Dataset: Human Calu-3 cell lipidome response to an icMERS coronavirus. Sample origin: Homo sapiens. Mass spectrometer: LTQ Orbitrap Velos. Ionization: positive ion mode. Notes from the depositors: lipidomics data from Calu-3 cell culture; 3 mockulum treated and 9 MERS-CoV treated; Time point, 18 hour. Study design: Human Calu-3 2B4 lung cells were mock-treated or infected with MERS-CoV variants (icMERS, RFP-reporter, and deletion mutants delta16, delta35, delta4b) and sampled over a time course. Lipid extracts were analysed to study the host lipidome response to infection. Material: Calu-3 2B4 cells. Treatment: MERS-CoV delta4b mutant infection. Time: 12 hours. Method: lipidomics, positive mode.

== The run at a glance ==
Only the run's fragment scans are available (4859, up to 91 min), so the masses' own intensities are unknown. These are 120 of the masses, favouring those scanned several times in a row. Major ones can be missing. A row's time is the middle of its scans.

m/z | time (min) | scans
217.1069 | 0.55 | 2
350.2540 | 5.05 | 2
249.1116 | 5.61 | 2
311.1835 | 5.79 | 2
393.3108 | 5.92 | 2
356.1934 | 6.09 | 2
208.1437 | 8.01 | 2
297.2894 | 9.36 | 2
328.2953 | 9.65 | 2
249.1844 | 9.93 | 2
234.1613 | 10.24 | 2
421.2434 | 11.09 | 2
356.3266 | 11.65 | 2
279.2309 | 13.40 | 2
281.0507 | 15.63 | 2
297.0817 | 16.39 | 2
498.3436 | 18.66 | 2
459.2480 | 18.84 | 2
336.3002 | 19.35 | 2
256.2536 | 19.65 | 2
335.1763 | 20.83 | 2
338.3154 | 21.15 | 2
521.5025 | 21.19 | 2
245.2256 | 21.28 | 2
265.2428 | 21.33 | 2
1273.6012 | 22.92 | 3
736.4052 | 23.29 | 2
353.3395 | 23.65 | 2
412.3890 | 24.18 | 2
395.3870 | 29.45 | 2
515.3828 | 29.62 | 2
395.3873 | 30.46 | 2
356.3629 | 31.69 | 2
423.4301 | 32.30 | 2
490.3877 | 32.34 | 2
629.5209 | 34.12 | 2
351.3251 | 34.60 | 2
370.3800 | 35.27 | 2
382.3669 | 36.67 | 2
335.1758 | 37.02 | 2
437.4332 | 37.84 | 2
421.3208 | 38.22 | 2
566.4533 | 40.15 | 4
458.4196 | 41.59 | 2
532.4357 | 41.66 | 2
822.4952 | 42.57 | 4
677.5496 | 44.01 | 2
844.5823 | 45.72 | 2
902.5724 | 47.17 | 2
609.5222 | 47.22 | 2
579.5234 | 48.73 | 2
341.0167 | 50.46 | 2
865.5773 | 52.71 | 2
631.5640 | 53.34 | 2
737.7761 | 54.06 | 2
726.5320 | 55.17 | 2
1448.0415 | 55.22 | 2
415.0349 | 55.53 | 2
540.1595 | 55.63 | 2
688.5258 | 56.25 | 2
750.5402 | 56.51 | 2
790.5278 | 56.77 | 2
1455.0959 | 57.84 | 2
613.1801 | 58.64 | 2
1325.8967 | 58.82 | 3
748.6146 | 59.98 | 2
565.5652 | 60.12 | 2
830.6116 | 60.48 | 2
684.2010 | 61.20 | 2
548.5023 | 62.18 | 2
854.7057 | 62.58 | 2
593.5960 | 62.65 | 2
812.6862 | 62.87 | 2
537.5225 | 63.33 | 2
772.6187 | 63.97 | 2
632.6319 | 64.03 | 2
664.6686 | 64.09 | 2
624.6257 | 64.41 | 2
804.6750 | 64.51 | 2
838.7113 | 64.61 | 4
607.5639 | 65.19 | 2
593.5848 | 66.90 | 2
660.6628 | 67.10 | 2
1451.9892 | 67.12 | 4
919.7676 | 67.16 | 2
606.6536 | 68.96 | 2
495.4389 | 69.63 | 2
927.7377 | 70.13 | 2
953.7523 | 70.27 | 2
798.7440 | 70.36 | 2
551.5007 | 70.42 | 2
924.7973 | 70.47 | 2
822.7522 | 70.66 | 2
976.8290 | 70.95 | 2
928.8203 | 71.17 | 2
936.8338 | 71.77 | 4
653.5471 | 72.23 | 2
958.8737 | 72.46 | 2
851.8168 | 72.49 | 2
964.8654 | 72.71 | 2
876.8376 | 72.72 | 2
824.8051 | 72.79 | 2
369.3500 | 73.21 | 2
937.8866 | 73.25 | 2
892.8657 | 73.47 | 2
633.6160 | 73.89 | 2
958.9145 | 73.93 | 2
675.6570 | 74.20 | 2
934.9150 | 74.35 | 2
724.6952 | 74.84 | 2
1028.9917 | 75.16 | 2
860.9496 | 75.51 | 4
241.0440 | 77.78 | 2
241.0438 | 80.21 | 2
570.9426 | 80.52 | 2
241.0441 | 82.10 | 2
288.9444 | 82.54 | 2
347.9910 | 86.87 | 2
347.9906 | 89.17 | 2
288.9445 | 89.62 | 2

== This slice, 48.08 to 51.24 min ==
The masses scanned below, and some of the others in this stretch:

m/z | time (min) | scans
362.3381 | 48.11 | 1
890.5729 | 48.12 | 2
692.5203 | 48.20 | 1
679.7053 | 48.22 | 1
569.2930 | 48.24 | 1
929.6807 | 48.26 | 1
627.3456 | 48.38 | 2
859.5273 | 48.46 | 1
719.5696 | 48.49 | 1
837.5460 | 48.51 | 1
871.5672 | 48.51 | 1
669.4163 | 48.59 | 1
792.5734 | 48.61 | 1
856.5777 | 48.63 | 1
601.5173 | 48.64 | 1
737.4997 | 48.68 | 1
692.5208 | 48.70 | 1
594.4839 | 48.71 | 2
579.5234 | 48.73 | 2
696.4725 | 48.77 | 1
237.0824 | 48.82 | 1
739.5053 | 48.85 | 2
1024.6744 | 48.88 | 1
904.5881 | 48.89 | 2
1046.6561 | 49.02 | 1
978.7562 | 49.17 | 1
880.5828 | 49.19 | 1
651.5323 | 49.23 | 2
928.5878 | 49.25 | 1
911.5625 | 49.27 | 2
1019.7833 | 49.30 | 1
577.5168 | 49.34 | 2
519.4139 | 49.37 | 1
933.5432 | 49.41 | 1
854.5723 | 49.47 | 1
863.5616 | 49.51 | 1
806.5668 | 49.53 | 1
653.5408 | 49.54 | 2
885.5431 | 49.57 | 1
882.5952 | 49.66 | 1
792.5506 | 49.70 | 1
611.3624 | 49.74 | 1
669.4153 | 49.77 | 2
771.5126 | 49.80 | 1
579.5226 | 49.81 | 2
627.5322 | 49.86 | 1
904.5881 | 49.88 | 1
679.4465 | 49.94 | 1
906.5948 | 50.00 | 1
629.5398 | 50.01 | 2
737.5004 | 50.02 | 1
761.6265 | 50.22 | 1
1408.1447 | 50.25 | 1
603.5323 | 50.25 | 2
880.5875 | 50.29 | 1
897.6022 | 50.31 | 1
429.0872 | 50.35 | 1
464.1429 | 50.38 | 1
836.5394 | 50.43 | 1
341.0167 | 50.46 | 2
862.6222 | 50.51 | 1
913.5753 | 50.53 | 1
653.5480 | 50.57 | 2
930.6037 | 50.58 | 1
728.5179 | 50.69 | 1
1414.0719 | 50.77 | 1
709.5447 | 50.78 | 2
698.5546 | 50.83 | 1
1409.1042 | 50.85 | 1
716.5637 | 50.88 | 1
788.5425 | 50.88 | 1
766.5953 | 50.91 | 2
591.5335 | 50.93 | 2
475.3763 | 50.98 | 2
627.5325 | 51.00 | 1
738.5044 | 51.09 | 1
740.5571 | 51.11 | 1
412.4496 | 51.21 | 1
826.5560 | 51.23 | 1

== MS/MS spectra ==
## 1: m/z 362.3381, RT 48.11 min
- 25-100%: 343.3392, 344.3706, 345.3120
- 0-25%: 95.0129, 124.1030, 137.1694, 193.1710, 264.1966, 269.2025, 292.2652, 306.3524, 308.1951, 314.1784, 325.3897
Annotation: Losses from the precursor: NH3 to 345.3120. Fragments with one fitting formula: 95.0129 C5H3O2+. Formula: undetermined. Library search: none.

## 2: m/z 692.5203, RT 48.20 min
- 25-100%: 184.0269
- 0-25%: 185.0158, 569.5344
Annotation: Tentative composition C37H75NO8P+. A better scan would help confirm this.

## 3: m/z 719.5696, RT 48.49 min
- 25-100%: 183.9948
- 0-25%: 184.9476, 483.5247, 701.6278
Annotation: Formula candidates: C39H80N2O7P+, score 0.09. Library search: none.

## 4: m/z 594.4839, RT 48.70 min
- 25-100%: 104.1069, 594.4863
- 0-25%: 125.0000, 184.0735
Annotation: Ion formula C32H69NO6P+; adduct and structure open. (p = 1.00). Class: Glycerophospholipids.
Annotated peaks:
  104.1069: C5H14NO+
  125.0000: C2H6O4P+
  184.0735: C5H15NO4P+
  594.4863: precursor

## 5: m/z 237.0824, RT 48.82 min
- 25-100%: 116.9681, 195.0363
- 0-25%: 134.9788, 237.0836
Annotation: Likely inorganic or metal-containing ion. (p = 0.93)

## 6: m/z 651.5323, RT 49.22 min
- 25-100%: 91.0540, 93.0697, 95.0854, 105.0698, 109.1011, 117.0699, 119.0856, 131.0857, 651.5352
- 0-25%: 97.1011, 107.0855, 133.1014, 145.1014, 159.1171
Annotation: Ion formula C43H71O4+; adduct and structure open. (p = 0.97). Class: Glycerolipids.
Annotated peaks:
  91.0540: C7H7+
  93.0697: C7H9+
  95.0854: C7H11+
  97.1011: C7H13+
  105.0698: C8H9+
  107.0855: C8H11+
  109.1011: C8H13+
  117.0699: C9H9+
  119.0856: C9H11+
  131.0857: C10H11+
  133.1014: C10H13+
  145.1014: C11H13+
  159.1171: C12H15+
  651.5352: precursor

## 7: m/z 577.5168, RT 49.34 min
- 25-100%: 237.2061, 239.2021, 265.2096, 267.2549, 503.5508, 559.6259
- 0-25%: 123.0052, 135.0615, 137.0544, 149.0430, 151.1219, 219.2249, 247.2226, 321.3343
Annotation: Ion formula C37H69O4+; adduct and structure open. A better scan would help confirm this. Some main peaks are unassigned, so the spectrum may be mixed.

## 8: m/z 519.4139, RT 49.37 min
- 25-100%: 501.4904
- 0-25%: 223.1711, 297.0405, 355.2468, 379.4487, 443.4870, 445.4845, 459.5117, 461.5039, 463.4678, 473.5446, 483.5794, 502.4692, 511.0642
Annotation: Tentative composition C31H55N2O4+. A better scan would help confirm this. Some main peaks are unassigned, so the spectrum may be mixed.

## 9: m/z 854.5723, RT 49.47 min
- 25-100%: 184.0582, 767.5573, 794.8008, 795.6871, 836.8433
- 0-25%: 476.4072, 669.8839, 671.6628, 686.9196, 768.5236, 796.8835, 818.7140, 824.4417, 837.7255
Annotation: Tentative composition C43H85NO13P+. A better scan would help confirm this.

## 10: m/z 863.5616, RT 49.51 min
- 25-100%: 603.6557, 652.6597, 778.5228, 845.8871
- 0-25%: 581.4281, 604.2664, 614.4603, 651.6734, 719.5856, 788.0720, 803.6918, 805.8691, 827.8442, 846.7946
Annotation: Tentative composition C45H84O13P+. A better scan would help confirm this. Some main peaks are unassigned, so the spectrum may be mixed.

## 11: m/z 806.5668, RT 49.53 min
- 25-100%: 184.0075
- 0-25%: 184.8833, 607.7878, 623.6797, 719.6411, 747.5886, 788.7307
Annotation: Tentative composition C46H81NO8P+. A better scan would help confirm this. (p = 0.70)

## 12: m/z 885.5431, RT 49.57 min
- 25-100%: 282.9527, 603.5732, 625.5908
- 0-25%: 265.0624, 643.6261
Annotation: Tentative composition C45H83NaO13P+. A better scan would help confirm this.

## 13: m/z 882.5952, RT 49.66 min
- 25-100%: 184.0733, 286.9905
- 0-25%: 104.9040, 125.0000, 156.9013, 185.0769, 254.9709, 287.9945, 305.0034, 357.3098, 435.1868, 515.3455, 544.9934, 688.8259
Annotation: Lipid: PC 44:10 (C52H84NO8P, [M+H]+).
Annotated peaks:
  125.0000: C2H6O4P+
  184.0733: C5H15NO4P+

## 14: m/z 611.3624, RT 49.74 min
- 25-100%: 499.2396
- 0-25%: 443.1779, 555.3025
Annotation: Tentative composition C40H52O3P+. (p = 0.66). Class: Benzene and substituted derivatives.
Structure candidates for C40H51O3P [M+H]+, most likely first:
  CC(C)(C)c1ccc(OP(Oc2ccc(-c3ccccc3)cc2)Oc2ccc(C(C)(C)C)cc2C(C)(C)C)c(C(C)(C)C)c1 (in silico) 0.10
  not listed 0.90
Annotated peaks:
  443.1779: C28H28O3P+
  499.2396: C32H36O3P+
  555.3025: C36H44O3P+ (loss of C4H8)

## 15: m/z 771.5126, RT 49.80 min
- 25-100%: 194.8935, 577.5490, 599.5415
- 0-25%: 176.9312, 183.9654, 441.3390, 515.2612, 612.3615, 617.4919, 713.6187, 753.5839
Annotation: Tentative composition C42H76O10P+. A better scan would help confirm this. (p = 0.64).
Annotated peaks:
  599.5415: C40H71O3+
  617.4919: C35H70O6P+

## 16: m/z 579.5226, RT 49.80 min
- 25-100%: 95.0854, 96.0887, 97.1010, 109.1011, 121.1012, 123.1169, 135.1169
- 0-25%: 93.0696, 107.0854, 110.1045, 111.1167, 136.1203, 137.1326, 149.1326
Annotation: Fragments with one fitting formula: 149.1326 C11H17+, 137.1326 C10H17+, 135.1169 C10H15+, 123.1169 C9H15+, 121.1012 C9H13+, 111.1167 C8H15+, 109.1011 C8H13+, 107.0854 C8H11+, 97.1010 C7H13+, 95.0854 C7H11+, 93.0696 C7H9+. Formula candidates: C39H67N2O+, score 0.17. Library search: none.

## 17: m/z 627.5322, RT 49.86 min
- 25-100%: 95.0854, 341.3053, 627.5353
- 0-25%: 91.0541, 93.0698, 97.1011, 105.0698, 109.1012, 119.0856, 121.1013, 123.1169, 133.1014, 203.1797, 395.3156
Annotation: Tentative composition C41H71O4+.
Annotated peaks:
  91.0541: C7H7+
  93.0698: C7H9+
  95.0854: C7H11+
  97.1011: C7H13+
  105.0698: C8H9+
  109.1012: C8H13+
  119.0856: C9H11+
  121.1013: C9H13+
  123.1169: C9H15+
  133.1014: C10H13+
  203.1797: C15H23+
  341.3053: C21H41O3+
  395.3156: C24H43O4+
  627.5353: precursor

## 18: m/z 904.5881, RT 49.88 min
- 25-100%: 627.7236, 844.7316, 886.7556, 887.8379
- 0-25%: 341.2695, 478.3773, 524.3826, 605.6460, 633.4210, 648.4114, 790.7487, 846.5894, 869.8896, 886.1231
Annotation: Tentative composition C47H87NO13P+. Some main peaks are unassigned, so the spectrum may be mixed.

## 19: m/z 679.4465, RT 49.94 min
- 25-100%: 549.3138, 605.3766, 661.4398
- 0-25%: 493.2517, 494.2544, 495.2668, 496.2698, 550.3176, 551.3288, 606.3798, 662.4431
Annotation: Losses from the precursor: H2O to 661.4398. Formula candidates: C44H59N2O4+, score 0.46. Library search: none.

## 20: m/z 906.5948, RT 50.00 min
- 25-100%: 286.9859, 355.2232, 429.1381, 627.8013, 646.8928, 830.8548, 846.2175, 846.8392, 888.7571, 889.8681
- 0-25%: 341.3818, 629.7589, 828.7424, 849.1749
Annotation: Tentative composition C47H87NO13P+. The selected precursor is its M+2 isotope peak.

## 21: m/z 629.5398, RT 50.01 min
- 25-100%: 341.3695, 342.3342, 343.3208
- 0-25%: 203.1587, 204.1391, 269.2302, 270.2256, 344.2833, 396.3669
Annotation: Tentative composition C41H71O4+. The selected precursor is its M+2 isotope peak.

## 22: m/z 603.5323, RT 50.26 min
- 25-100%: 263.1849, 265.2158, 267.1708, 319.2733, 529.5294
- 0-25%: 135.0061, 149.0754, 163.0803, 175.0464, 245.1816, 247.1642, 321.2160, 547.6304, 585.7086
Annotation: Tentative composition C39H71O4+. A better scan would help confirm this. Some main peaks are unassigned, so the spectrum may be mixed.

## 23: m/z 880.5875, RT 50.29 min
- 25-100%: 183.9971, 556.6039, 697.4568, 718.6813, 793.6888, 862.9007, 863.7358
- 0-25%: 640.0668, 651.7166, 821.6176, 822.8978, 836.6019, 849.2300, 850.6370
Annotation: Tentative composition C45H87NO13P+. A better scan would help confirm this. Some main peaks are unassigned, so the spectrum may be mixed.

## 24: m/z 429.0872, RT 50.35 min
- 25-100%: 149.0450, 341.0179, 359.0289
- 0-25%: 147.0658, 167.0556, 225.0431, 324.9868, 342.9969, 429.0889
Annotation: Likely siloxane background ion. (p = 0.95)

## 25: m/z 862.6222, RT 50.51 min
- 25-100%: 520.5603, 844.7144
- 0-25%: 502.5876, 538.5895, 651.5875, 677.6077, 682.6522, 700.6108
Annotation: Ion formula C46H88NO13+; adduct and structure open. A better scan would help confirm this. Some main peaks are unassigned, so the spectrum may be mixed.

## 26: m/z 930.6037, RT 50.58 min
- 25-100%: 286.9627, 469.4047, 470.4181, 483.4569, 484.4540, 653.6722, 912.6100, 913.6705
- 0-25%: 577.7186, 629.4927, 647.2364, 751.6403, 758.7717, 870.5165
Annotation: Tentative composition C49H89NO13P+. A better scan would help confirm this.

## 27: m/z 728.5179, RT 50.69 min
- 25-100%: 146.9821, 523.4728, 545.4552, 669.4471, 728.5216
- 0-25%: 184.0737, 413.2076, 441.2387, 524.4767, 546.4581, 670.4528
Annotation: Likely formula C38H76NO8P ([M+Na]+, ion C38H76NNaO8P+). (p = 0.90). Class: Glycerophospholipids.
Annotated peaks:
  146.9821: C2H5NaO4P+
  523.4728: C33H63O4+
  669.4471: C35H67NaO8P+ (loss of C3H9N)
  728.5216: precursor

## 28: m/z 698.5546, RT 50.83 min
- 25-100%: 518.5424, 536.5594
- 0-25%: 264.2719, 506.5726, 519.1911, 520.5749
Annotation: Likely inorganic or metal-containing ion. (p = 0.80)

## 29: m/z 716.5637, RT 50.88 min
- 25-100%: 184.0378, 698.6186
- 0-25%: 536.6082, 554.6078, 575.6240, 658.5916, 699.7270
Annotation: Tentative composition C40H78NO9+. A better scan would help confirm this.

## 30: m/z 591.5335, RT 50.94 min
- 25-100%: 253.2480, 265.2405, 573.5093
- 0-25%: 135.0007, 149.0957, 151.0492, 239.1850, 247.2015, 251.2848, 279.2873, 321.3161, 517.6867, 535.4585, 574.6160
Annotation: Tentative composition C38H71O4+. Some main peaks are unassigned, so the spectrum may be mixed.

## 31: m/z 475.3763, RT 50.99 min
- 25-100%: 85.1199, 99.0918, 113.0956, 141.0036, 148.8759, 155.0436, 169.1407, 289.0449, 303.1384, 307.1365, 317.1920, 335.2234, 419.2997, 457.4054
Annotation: Ion formula C30H51O4+; adduct and structure open. A better scan would help confirm this. Some main peaks are unassigned, so the spectrum may be mixed.

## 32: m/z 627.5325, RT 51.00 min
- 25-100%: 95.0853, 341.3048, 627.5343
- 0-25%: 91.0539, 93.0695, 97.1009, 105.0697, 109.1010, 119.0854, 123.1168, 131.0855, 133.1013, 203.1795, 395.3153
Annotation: Tentative composition C41H71O4+.
Annotated peaks:
  91.0539: C7H7+
  93.0695: C7H9+
  95.0853: C7H11+
  97.1009: C7H13+
  105.0697: C8H9+
  109.1010: C8H13+
  119.0854: C9H11+
  123.1168: C9H15+
  131.0855: C10H11+
  133.1013: C10H13+
  203.1795: C15H23+
  341.3048: C21H41O3+
  395.3153: C24H43O4+
  627.5343: precursor

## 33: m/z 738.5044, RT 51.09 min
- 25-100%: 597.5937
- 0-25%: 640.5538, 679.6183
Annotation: Ion formula C41H73NO8P+; adduct and structure open. A better scan would help confirm this. Some main peaks are unassigned, so the spectrum may be mixed.

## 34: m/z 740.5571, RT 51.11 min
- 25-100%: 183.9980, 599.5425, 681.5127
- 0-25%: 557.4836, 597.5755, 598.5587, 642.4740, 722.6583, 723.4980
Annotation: Tentative composition C42H79NO7P+. A better scan would help confirm this.

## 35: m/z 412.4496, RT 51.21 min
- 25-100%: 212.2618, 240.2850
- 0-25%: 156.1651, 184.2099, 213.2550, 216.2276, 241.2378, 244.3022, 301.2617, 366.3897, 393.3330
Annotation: Ion formula C27H58NO+; adduct and structure open. A better scan would help confirm this. Some main peaks are unassigned, so the spectrum may be mixed.

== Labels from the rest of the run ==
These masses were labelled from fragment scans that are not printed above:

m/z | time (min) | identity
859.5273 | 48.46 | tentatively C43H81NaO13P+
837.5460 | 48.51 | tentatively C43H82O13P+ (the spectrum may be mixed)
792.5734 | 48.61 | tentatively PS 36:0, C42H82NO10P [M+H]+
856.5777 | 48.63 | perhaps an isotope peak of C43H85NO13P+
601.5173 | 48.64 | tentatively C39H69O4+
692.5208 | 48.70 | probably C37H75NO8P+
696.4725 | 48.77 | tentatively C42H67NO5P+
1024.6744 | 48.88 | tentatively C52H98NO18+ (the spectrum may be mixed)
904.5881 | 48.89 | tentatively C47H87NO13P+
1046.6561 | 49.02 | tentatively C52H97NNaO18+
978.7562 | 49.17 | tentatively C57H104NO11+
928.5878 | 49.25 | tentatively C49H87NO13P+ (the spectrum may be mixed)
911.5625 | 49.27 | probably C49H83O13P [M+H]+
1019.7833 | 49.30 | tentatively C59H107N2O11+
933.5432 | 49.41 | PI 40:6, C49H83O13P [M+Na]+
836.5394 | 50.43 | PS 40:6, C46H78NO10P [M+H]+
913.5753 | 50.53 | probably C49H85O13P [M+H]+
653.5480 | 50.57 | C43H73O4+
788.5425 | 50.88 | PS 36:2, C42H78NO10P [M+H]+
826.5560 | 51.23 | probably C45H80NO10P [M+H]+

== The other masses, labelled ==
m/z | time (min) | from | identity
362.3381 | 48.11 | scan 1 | unassigned
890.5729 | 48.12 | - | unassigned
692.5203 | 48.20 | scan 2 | tentatively C37H75NO8P+
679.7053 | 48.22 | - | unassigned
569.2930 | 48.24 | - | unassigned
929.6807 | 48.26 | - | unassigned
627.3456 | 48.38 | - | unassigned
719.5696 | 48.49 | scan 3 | unassigned
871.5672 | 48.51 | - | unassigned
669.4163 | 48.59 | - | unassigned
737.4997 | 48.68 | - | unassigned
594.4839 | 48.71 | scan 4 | C32H69NO6P+
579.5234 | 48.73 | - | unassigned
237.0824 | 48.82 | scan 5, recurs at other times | probably an inorganic or metal-containing ion (perhaps background, or a peak's tail)
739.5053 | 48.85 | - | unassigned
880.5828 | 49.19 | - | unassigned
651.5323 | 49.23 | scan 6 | C43H71O4+
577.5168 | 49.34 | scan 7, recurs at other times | probably C37H69O4+ (the spectrum may be mixed) (perhaps background, or a peak's tail)
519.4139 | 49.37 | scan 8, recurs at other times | tentatively C31H55N2O4+ (the spectrum may be mixed) (perhaps background, or a peak's tail)
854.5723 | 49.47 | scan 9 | tentatively C43H85NO13P+
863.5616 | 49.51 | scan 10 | tentatively C45H84O13P+ (the spectrum may be mixed)
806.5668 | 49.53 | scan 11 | tentatively C46H81NO8P+
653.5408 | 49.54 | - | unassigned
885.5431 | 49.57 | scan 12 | tentatively C45H83NaO13P+
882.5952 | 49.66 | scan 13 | PC 44:10, C52H84NO8P [M+H]+
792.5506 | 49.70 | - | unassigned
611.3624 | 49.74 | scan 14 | tentatively C40H52O3P+
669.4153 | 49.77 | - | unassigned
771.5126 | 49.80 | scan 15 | tentatively C42H76O10P+
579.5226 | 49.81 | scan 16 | unassigned
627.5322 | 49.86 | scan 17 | tentatively C41H71O4+
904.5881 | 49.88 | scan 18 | tentatively C47H87NO13P+ (the spectrum may be mixed)
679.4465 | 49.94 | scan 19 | unassigned
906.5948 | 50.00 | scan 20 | perhaps an isotope peak of C47H87NO13P+
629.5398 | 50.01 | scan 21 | perhaps an isotope peak of C41H71O4+
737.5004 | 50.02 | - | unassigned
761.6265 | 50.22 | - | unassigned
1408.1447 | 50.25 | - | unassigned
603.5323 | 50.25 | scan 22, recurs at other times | tentatively C39H71O4+ (the spectrum may be mixed) (perhaps background, or a peak's tail)
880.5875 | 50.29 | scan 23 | tentatively C45H87NO13P+ (the spectrum may be mixed)
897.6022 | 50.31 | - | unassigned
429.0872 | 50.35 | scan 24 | probably a siloxane background ion
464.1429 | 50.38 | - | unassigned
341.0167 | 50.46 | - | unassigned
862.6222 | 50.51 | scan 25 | probably C46H88NO13+ (the spectrum may be mixed)
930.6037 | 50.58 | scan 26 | tentatively C49H89NO13P+
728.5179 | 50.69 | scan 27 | probably C38H76NO8P [M+Na]+
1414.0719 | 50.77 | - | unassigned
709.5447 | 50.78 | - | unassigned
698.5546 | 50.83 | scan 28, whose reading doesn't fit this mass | unassigned
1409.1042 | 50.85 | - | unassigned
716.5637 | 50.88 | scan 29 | tentatively C40H78NO9+
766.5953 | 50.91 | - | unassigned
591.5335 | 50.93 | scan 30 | tentatively C38H71O4+ (the spectrum may be mixed)
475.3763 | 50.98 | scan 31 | probably C30H51O4+ (the spectrum may be mixed)
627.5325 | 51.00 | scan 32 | tentatively C41H71O4+
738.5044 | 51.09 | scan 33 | probably C41H73NO8P+ (the spectrum may be mixed)
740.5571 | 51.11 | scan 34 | tentatively C42H79NO7P+
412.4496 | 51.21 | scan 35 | probably C27H58NO+ (the spectrum may be mixed)